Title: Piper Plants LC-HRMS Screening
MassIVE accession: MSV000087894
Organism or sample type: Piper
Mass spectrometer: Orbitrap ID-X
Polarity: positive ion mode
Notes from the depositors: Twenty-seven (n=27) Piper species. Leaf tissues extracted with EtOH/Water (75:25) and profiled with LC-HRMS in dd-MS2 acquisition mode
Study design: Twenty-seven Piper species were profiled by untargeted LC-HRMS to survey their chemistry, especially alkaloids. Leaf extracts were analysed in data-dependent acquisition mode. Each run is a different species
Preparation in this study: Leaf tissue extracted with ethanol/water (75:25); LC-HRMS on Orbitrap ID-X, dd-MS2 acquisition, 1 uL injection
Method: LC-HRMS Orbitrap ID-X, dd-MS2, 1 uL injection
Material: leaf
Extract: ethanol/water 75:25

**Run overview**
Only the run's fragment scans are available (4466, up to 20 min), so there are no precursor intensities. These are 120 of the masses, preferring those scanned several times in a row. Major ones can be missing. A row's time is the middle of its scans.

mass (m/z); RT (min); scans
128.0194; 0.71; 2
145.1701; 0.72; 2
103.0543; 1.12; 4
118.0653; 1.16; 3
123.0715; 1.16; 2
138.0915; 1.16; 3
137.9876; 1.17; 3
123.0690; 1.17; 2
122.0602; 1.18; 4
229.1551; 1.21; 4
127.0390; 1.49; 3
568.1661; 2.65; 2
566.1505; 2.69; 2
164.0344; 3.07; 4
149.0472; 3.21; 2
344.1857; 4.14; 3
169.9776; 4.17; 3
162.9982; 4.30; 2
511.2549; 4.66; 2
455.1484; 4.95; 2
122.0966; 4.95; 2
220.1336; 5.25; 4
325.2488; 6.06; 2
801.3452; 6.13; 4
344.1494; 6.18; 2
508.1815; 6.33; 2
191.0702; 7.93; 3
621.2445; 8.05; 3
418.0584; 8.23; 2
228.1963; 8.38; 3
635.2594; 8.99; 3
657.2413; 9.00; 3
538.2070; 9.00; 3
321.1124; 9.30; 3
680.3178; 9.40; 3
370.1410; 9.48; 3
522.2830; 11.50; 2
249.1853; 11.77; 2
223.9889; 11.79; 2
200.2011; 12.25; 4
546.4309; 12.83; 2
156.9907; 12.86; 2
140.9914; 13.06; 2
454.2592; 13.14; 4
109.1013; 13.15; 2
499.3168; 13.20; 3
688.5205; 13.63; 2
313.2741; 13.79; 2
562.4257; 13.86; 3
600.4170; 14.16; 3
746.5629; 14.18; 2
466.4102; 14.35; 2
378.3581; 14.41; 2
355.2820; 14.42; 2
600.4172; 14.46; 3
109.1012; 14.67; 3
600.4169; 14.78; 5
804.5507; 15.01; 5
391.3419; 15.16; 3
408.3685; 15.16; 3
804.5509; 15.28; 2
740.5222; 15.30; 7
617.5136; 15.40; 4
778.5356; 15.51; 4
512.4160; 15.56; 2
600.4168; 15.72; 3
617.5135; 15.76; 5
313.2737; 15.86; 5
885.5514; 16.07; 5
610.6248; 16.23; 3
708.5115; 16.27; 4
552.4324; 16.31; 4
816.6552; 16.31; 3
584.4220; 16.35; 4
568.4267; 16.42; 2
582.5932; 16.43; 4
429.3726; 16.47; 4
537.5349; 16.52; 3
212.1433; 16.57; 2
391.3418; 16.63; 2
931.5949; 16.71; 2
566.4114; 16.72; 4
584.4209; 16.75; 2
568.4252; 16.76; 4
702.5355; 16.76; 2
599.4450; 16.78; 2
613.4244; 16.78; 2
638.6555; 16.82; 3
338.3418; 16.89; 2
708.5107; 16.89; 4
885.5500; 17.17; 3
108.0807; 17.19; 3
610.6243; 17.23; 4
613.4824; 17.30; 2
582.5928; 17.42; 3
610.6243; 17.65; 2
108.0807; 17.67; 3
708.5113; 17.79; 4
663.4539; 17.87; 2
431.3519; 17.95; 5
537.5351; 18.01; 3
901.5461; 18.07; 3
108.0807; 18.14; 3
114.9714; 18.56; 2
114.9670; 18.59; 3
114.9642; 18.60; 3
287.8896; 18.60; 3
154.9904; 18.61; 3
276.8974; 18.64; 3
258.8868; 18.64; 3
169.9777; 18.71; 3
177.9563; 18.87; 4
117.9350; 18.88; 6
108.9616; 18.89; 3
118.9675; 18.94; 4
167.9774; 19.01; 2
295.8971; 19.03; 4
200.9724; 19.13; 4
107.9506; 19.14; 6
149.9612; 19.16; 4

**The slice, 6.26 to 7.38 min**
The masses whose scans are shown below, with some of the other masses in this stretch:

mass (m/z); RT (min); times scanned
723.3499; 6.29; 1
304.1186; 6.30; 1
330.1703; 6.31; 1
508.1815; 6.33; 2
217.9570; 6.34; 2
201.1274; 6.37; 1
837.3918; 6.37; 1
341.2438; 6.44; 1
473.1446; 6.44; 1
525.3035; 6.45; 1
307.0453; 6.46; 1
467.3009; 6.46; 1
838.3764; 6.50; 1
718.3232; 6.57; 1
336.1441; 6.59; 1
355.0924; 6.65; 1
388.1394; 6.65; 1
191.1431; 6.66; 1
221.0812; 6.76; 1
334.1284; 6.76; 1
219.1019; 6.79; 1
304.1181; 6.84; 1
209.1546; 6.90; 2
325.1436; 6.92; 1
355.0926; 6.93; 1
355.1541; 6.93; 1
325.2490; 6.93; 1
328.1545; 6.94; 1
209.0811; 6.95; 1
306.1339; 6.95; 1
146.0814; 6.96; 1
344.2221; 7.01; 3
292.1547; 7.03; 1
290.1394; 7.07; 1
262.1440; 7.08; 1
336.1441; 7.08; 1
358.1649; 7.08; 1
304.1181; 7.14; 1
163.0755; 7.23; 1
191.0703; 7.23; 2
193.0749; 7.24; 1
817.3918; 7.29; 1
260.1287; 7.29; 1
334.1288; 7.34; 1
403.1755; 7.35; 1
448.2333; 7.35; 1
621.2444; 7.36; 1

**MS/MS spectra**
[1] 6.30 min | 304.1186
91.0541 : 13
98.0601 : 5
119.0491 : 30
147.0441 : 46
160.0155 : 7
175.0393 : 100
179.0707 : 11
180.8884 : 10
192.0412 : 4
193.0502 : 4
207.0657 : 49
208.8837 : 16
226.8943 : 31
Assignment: The ion is C16H18NO5+. Likely class: Cinnamic acids and derivatives.
Assigned peaks:
- m/z 91.0541 C7H7+
- m/z 98.0601 C5H8NO+
- m/z 119.0491 C8H7O+
- m/z 147.0441 C9H7O2+
- m/z 175.0393 C10H7O3+
- m/z 179.0707 C10H11O3+
- m/z 193.0502 C10H9O4+
- m/z 207.0657 C11H11O4+

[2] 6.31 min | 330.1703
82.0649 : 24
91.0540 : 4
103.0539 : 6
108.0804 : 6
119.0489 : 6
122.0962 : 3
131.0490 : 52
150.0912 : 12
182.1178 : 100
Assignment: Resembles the [M+H]+ spectrum of Cocaine (COC(=O)C1C(OC(=O)c2ccccc2)CC2CCC1N2C, m/z 304.1543); the precursor differs by +C2H2. Likely C19H23NO4, observed as [M+H]+. Likely change: C2H2 more (two carbons and a double bond). The link is tentative.
Assigned peaks:
- m/z 82.0649 C5H8N+
- m/z 91.0540 C7H7+
- m/z 103.0539 C8H7+
- m/z 108.0804 C7H10N+
- m/z 119.0489 C8H7O+
- m/z 122.0962 C8H12N+
- m/z 131.0490 C9H7O+
- m/z 150.0912 C9H12NO+
- m/z 182.1178 C10H16NO2+

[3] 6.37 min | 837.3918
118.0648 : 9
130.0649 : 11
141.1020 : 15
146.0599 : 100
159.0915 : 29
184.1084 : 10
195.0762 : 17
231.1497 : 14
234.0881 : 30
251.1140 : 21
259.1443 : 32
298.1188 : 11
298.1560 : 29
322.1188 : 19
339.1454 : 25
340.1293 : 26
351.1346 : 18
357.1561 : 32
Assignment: Fragments with one fitting formula: 159.0915 C10H11N2+, 141.1020 C7H13N2O+, 130.0649 C9H8N+, 118.0648 C8H8N+. Possible markers: 159.0915 (tryptophan immonium).

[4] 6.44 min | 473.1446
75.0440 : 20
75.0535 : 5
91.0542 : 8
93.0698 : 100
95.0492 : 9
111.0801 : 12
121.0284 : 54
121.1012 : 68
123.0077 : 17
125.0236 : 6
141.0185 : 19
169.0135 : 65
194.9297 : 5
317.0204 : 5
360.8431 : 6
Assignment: Formula only (level 4): ion C24H25O10+; adduct uncertain.
Assigned peaks:
- m/z 75.0440 C3H7O2+
- m/z 91.0542 C7H7+
- m/z 93.0698 C7H9+
- m/z 95.0492 C6H7O+
- m/z 111.0801 C7H11O+
- m/z 121.0284 C7H5O2+
- m/z 121.1012 C9H13+
- m/z 125.0236 C6H5O3+
- m/z 141.0185 C6H5O4+
- m/z 169.0135 C7H5O5+

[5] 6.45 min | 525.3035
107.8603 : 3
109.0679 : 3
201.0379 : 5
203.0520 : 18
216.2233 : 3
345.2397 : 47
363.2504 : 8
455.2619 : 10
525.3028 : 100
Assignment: Likely formula C26H46O9 ([M+Na]+, ion C26H46NaO9+).
Assigned peaks:
- m/z 203.0520 C6H12NaO6+
- m/z 345.2397 C20H34NaO3+
- m/z 363.2504 C20H36NaO4+
- m/z 525.3028 C26H46NaO9+ precursor

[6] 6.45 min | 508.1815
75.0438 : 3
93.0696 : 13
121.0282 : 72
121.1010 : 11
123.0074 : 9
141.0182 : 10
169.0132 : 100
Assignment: Level 4: C24H26O11 | [M+NH4]+.
Assigned peaks:
- m/z 93.0696 C7H9+
- m/z 121.0282 C7H5O2+
- m/z 121.1010 C9H13+
- m/z 141.0182 C6H5O4+
- m/z 169.0132 C7H5O5+

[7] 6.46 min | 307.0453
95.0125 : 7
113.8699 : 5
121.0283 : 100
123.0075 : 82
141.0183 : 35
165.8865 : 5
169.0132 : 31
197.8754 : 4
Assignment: Likely formula C14H10O8 ([M+H]+, ion C14H11O8+).
Assigned peaks:
- m/z 95.0125 C5H3O2+
- m/z 121.0283 C7H5O2+
- m/z 141.0183 C6H5O4+
- m/z 169.0132 C7H5O5+

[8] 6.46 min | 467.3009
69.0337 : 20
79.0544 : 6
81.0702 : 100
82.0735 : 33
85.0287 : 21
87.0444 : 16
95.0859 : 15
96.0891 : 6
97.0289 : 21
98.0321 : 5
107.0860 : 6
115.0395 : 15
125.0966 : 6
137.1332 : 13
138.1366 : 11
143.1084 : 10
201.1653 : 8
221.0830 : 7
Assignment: Best ion formula, uncertain: C26H43O7+.
Assigned peaks:
- m/z 69.0337 C4H5O+
- m/z 79.0544 C6H7+
- m/z 81.0702 C6H9+
- m/z 85.0287 C4H5O2+
- m/z 87.0444 C4H7O2+
- m/z 95.0859 C7H11+
- m/z 97.0289 C5H5O2+
- m/z 107.0860 C8H11+
- m/z 115.0395 C5H7O3+
- m/z 125.0966 C8H13O+
- m/z 137.1332 C10H17+

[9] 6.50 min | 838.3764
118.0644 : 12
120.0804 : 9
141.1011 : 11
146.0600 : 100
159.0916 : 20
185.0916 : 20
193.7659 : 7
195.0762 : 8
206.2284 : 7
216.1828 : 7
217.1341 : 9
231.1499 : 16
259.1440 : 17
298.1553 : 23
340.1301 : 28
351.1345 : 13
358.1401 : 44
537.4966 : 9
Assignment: Fragments with one fitting formula: 159.0916 C10H11N2+, 120.0804 C8H10N+, 118.0644 C8H8N+. Possible markers: 159.0916 (tryptophan immonium).

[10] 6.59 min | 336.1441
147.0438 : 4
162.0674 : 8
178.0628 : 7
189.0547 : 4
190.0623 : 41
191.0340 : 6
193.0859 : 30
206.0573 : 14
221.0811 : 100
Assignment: The ion is C17H22NO6+.
Assigned peaks:
- m/z 190.0623 C11H10O3+•
- m/z 191.0340 C10H7O4+
- m/z 193.0859 C11H13O3+
- m/z 206.0573 C11H10O4+•
- m/z 221.0811 C12H13O4+

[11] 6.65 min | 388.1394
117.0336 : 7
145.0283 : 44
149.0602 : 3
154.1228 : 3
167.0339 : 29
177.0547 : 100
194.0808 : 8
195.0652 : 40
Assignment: Best ion formula, uncertain: C20H22NO7+.
Assigned peaks:
- m/z 117.0336 C8H5O+
- m/z 145.0283 C9H5O2+
- m/z 167.0339 C8H7O4+
- m/z 177.0547 C10H9O3+
- m/z 194.0808 C10H12NO3+
- m/z 195.0652 C10H11O4+

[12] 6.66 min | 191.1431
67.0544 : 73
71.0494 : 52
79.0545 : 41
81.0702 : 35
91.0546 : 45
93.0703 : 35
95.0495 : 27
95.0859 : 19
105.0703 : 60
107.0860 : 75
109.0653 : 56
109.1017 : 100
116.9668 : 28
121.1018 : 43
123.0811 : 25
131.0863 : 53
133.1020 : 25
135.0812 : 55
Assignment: The ion is C13H19O+.
Possible structures for C13H18O [M+H]+ (probability):
- 0.23 4-(2,6,6-trimethylcyclohex-2-en-1-ylidene)but-3-en-2-one, CC(=O)C=C=C1C(C)=CCCC1(C)C
- 0.15 4-(6,6-dimethyl-2-bicyclo[3.1.1]hept-2-enyl)but-3-en-2-one, CC(=O)C=CC1=CCC2CC1C2(C)C
- 0.62 other
Assigned peaks:
- m/z 67.0544 C5H7+
- m/z 71.0494 C4H7O+
- m/z 79.0545 C6H7+
- m/z 81.0702 C6H9+
- m/z 91.0546 C7H7+
- m/z 93.0703 C7H9+
- m/z 95.0495 C6H7O+
- m/z 95.0859 C7H11+
- m/z 105.0703 C8H9+
- m/z 107.0860 C8H11+
- m/z 109.0653 C7H9O+
- m/z 109.1017 C8H13+
- m/z 121.1018 C9H13+
- m/z 123.0811 C8H11O+
- m/z 131.0863 C10H11+
- m/z 133.1020 C10H13+
- m/z 135.0812 C9H11O+

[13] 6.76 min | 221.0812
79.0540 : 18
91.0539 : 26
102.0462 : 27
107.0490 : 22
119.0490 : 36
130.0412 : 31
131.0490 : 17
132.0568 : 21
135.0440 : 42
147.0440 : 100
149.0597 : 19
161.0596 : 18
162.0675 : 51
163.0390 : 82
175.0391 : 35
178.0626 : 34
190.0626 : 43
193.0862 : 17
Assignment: The ion is C12H13O4+.
Assigned peaks:
- m/z 79.0540 C6H7+
- m/z 91.0539 C7H7+
- m/z 102.0462 C8H6+•
- m/z 107.0490 C7H7O+
- m/z 119.0490 C8H7O+
- m/z 130.0412 C9H6O+•
- m/z 131.0490 C9H7O+
- m/z 132.0568 C9H8O+•
- m/z 135.0440 C8H7O2+
- m/z 147.0440 C9H7O2+
- m/z 149.0597 C9H9O2+
- m/z 161.0596 C10H9O2+
- m/z 162.0675 C10H10O2+•
- m/z 163.0390 C9H7O3+
- m/z 175.0391 C10H7O3+
- m/z 178.0626 C10H10O3+•
- m/z 190.0626 C11H10O3+•
- m/z 193.0862 C11H13O3+

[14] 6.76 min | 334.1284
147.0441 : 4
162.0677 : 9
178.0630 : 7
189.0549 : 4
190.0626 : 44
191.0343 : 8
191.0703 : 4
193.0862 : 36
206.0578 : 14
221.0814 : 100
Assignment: The ion is C17H20NO6+. Likely class: Cinnamic acids and derivatives.
Assigned peaks:
- m/z 147.0441 C9H7O2+
- m/z 190.0626 C11H10O3+•
- m/z 191.0343 C10H7O4+
- m/z 191.0703 C11H11O3+
- m/z 193.0862 C11H13O3+
- m/z 206.0578 C11H10O4+•
- m/z 221.0814 C12H13O4+

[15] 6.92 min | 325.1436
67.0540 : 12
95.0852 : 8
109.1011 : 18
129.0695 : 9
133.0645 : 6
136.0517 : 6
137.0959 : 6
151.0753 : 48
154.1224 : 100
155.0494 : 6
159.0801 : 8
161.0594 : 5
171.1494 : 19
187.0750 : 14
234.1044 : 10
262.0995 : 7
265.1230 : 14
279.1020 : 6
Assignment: Best ion formula, uncertain: C20H21O4+. Another ion of the same compound would help confirm this. Some main peaks are unassigned, so the spectrum may be mixed.

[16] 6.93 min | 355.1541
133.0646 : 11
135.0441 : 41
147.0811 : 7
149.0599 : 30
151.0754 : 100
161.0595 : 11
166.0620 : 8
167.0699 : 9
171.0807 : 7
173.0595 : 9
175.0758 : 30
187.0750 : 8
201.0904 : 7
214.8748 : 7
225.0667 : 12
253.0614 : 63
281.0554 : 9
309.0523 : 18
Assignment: The ion is C21H23O5+.
Assigned peaks:
- m/z 133.0646 C9H9O+
- m/z 135.0441 C8H7O2+
- m/z 147.0811 C10H11O+
- m/z 149.0599 C9H9O2+
- m/z 151.0754 C9H11O2+
- m/z 161.0595 C10H9O2+
- m/z 167.0699 C9H11O3+
- m/z 171.0807 C12H11O+
- m/z 173.0595 C11H9O2+
- m/z 175.0758 C11H11O2+
- m/z 187.0750 C12H11O2+
- m/z 201.0904 C13H13O2+

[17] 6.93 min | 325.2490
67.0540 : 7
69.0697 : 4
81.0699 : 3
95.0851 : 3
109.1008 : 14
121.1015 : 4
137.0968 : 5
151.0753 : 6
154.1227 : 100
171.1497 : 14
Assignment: Likely formula C18H32N2O3 ([M+H]+, ion C18H33N2O3+).
Assigned peaks:
- m/z 67.0540 C5H7+
- m/z 69.0697 C5H9+
- m/z 109.1008 C8H13+
- m/z 121.1015 C9H13+
- m/z 137.0968 C9H13O+
- m/z 151.0753 C9H11O2+
- m/z 154.1227 C9H16NO+
- m/z 171.1497 C9H19N2O+

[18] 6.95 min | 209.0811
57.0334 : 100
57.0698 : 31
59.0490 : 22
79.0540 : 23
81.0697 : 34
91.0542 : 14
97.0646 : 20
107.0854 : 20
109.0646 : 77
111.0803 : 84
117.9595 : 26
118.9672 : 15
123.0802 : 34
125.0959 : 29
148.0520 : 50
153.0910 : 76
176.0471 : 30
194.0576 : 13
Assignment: The ion is C11H13O4+.
Assigned peaks:
- m/z 57.0334 C3H5O+
- m/z 57.0698 C4H9+
- m/z 59.0490 C3H7O+
- m/z 79.0540 C6H7+
- m/z 81.0697 C6H9+
- m/z 91.0542 C7H7+
- m/z 97.0646 C6H9O+
- m/z 107.0854 C8H11+
- m/z 109.0646 C7H9O+
- m/z 111.0803 C7H11O+
- m/z 123.0802 C8H11O+
- m/z 125.0959 C8H13O+
- m/z 148.0520 C9H8O2+•
- m/z 153.0910 C9H13O2+
- m/z 176.0471 C10H8O3+•
- m/z 194.0576 C10H10O4+•

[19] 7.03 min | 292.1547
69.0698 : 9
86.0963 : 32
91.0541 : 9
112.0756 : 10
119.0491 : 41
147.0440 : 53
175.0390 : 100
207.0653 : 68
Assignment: The ion is C16H22NO4+.
Assigned peaks:
- m/z 69.0698 C5H9+
- m/z 86.0963 C5H12N+
- m/z 91.0541 C7H7+
- m/z 112.0756 C6H10NO+
- m/z 119.0491 C8H7O+
- m/z 147.0440 C9H7O2+
- m/z 175.0390 C10H7O3+
- m/z 207.0653 C11H11O4+

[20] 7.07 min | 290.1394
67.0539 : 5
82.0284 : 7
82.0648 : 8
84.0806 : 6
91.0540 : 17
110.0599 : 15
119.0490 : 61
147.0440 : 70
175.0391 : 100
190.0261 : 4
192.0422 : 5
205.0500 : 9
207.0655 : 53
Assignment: Likely formula C16H19NO4 ([M+H]+, ion C16H20NO4+). Likely class: Cinnamic acids and derivatives.
Possible structures for C16H19NO4 [M+H]+ (probability):
- 0.16 COc1cc(C=CC(=O)N2C=CCCC2)cc(OC)c1O (in silico)
- 0.84 other
Assigned peaks:
- m/z 67.0539 C5H7+
- m/z 82.0284 C4H4NO+
- m/z 82.0648 C5H8N+
- m/z 84.0806 C5H10N+
- m/z 91.0540 C7H7+
- m/z 110.0599 C6H8NO+
- m/z 119.0490 C8H7O+
- m/z 147.0440 C9H7O2+
- m/z 175.0391 C10H7O3+
- m/z 205.0500 C11H9O4+
- m/z 207.0655 C11H11O4+

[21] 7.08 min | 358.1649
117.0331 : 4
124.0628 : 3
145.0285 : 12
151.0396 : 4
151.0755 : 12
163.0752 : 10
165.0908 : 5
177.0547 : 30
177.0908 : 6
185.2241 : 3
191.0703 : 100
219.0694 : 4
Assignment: The ion is C20H24NO5+. Likely class: Cinnamic acids and derivatives.
Assigned peaks:
- m/z 145.0285 C9H5O2+
- m/z 151.0396 C8H7O3+
- m/z 151.0755 C9H11O2+
- m/z 163.0752 C10H11O2+
- m/z 165.0908 C10H13O2+
- m/z 177.0547 C10H9O3+
- m/z 177.0908 C11H13O2+
- m/z 191.0703 C11H11O3+

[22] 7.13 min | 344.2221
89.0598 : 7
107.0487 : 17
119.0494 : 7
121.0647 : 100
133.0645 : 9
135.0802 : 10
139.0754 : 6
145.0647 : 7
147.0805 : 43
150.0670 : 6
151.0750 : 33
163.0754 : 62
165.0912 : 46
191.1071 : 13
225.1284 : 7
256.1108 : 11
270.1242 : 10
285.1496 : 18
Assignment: Best ion formula, uncertain: C21H30NO3+.
Assigned peaks:
- m/z 107.0487 C7H7O+
- m/z 119.0494 C8H7O+
- m/z 121.0647 C8H9O+
- m/z 133.0645 C9H9O+
- m/z 135.0802 C9H11O+
- m/z 139.0754 C8H11O2+
- m/z 145.0647 C10H9O+
- m/z 147.0805 C10H11O+
- m/z 151.0750 C9H11O2+
- m/z 163.0754 C10H11O2+
- m/z 165.0912 C10H13O2+
- m/z 191.1071 C12H15O2+

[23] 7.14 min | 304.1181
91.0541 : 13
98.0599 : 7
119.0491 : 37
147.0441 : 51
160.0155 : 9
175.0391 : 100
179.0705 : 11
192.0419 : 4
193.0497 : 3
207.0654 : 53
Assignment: The ion is C16H18NO5+. Likely class: Cinnamic acids and derivatives.
Assigned peaks:
- m/z 91.0541 C7H7+
- m/z 98.0599 C5H8NO+
- m/z 119.0491 C8H7O+
- m/z 147.0441 C9H7O2+
- m/z 175.0391 C10H7O3+
- m/z 179.0705 C10H11O3+
- m/z 207.0654 C11H11O4+

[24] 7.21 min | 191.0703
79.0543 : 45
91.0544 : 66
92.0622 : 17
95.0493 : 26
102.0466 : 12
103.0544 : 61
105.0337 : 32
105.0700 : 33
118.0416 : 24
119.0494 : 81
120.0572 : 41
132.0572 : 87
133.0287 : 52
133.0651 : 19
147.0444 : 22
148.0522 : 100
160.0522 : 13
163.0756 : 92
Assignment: C11H12O4, seen as [M+H-H2O]+. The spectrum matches 3,4-Dimethoxycinnamic acid, COc1ccc(C=CC(=O)O)cc1OC (MSI level 2). No standard was run, so an isomer is possible.
Assigned peaks:
- m/z 79.0543 C6H7+
- m/z 91.0544 C7H7+ benzyl/tropylium
- m/z 92.0622 C7H8+•
- m/z 95.0493 C6H7O+
- m/z 102.0466 C8H6+•
- m/z 103.0544 C8H7+
- m/z 105.0337 C7H5O+
- m/z 105.0700 C8H9+
- m/z 118.0416 C8H6O+•
- m/z 119.0494 C8H7O+
- m/z 120.0572 C8H8O+•
- m/z 132.0572 C9H8O+•
- m/z 133.0287 C8H5O2+
- m/z 133.0651 C9H9O+
- m/z 147.0444 C9H7O2+ coumaroyl acylium
- m/z 148.0522 C9H8O2+•
- m/z 160.0522 C10H8O2+•
- m/z 163.0756 C10H11O2+

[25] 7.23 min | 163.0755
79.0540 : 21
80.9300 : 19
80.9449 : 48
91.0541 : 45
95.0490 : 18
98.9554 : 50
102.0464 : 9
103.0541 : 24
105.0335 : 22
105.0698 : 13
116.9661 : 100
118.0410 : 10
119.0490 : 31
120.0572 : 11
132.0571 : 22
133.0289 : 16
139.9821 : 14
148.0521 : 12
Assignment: The ion is C10H11O2+. Possibly formed in the source.
Assigned peaks:
- m/z 79.0540 C6H7+
- m/z 91.0541 C7H7+
- m/z 95.0490 C6H7O+
- m/z 103.0541 C8H7+
- m/z 105.0335 C7H5O+
- m/z 105.0698 C8H9+
- m/z 118.0410 C8H6O+•
- m/z 119.0490 C8H7O+
- m/z 120.0572 C8H8O+•
- m/z 132.0571 C9H8O+•
- m/z 133.0289 C8H5O2+
- m/z 148.0521 C9H8O2+•

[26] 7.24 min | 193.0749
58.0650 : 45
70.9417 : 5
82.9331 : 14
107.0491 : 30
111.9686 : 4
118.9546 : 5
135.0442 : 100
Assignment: Fragments with one fitting formula: 58.0650 C3H8N+.

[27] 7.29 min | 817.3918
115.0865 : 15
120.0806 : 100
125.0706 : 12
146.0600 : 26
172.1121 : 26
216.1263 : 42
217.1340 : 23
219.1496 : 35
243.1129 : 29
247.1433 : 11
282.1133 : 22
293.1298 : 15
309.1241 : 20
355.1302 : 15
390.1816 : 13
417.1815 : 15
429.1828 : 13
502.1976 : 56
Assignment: Best ion formula, uncertain: C46H53N6O8+.
Assigned peaks:
- m/z 115.0865 C5H11N2O+
- m/z 120.0806 C8H10N+
- m/z 125.0706 C6H9N2O+
- m/z 146.0600 C9H8NO+
- m/z 172.1121 C12H14N+
- m/z 216.1263 C13H16N2O+•
- m/z 217.1340 C13H17N2O+
- m/z 219.1496 C13H19N2O+
- m/z 243.1129 C14H15N2O2+
- m/z 247.1433 C14H19N2O2+
- m/z 282.1133 C17H16NO3+
- m/z 309.1241 C18H17N2O3+
- m/z 355.1302 C20H15N6O+
- m/z 390.1816 C23H24N3O3+
- m/z 502.1976 C28H28N3O6+

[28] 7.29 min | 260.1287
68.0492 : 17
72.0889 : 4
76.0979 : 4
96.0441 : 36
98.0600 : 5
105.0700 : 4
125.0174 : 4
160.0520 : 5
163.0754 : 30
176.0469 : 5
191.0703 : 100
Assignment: Likely formula C15H17NO3 ([M+H]+, ion C15H18NO3+). Likely class: Cinnamic acids and derivatives.
Possible structures for C15H17NO3 [M+H]+ (probability):
- 0.12 COc1ccc(C=CC(=O)N2CC=CC2)cc1OC (in silico)
- 0.88 other
Assigned peaks:
- m/z 68.0492 C4H6N+
- m/z 96.0441 C5H6NO+
- m/z 98.0600 C5H8NO+
- m/z 105.0700 C8H9+
- m/z 163.0754 C10H11O2+
- m/z 191.0703 C11H11O3+

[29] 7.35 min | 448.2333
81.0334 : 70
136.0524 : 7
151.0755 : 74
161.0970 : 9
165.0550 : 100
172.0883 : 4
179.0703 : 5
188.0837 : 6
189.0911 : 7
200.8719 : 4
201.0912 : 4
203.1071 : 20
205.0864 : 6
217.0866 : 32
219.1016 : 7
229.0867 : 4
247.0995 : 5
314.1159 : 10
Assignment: Likely formula C24H30O7 ([M+NH4]+, ion C24H34NO7+).
Assigned peaks:
- m/z 81.0334 C5H5O+
- m/z 151.0755 C9H11O2+
- m/z 165.0550 C9H9O3+
- m/z 179.0703 C10H11O3+
- m/z 189.0911 C12H13O2+
- m/z 201.0912 C13H13O2+
- m/z 203.1071 C13H15O2+
- m/z 205.0864 C12H13O3+
- m/z 217.0866 C13H13O3+
- m/z 219.1016 C13H15O3+

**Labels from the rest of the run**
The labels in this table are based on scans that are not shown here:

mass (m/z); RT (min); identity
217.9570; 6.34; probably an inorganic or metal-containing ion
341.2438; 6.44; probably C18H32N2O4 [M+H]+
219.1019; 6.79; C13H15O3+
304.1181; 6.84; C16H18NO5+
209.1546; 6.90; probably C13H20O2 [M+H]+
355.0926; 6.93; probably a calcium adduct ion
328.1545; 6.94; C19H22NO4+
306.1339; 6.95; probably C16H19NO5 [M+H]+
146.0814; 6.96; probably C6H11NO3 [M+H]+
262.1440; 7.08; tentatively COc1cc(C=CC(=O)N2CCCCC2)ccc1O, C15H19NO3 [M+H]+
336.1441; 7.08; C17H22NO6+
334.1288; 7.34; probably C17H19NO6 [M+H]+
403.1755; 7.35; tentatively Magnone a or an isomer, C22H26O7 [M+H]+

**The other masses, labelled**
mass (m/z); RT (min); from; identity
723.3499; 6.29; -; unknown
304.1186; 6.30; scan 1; C16H18NO5+
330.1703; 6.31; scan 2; probably C19H23NO4 [M+H]+
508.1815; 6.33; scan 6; probably C24H26O11 [M+NH4]+
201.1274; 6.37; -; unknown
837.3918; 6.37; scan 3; unknown
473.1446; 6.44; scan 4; C24H25O10+
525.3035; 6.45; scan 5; probably C26H46O9 [M+Na]+
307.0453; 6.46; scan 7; probably C14H10O8 [M+H]+
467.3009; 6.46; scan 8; tentatively C26H43O7+
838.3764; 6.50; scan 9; unknown
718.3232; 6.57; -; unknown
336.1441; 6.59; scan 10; C17H22NO6+
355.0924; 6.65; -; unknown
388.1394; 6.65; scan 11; tentatively C20H22NO7+
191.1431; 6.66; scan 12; C13H19O+
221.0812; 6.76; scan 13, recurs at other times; C12H13O4+ (perhaps background, or a peak's tail)
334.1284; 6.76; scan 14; C17H20NO6+
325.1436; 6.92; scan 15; tentatively C20H21O4+ (the spectrum may be mixed)
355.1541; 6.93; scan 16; C21H23O5+
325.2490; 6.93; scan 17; probably C18H32N2O3 [M+H]+
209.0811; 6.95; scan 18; C11H13O4+
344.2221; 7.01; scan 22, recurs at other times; tentatively C21H30NO3+ (perhaps background, or a peak's tail)
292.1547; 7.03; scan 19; C16H22NO4+
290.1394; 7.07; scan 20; probably C16H19NO4 [M+H]+
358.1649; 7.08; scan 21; C20H24NO5+
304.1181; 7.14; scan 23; C16H18NO5+
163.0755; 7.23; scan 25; C10H11O2+
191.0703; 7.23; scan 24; putatively 3,4-Dimethoxycinnamic acid, C11H12O4 [M+H-H2O]+
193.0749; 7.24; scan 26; unknown
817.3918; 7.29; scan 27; tentatively C46H53N6O8+
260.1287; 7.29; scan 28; probably C15H17NO3 [M+H]+
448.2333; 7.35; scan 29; probably C24H30O7 [M+NH4]+
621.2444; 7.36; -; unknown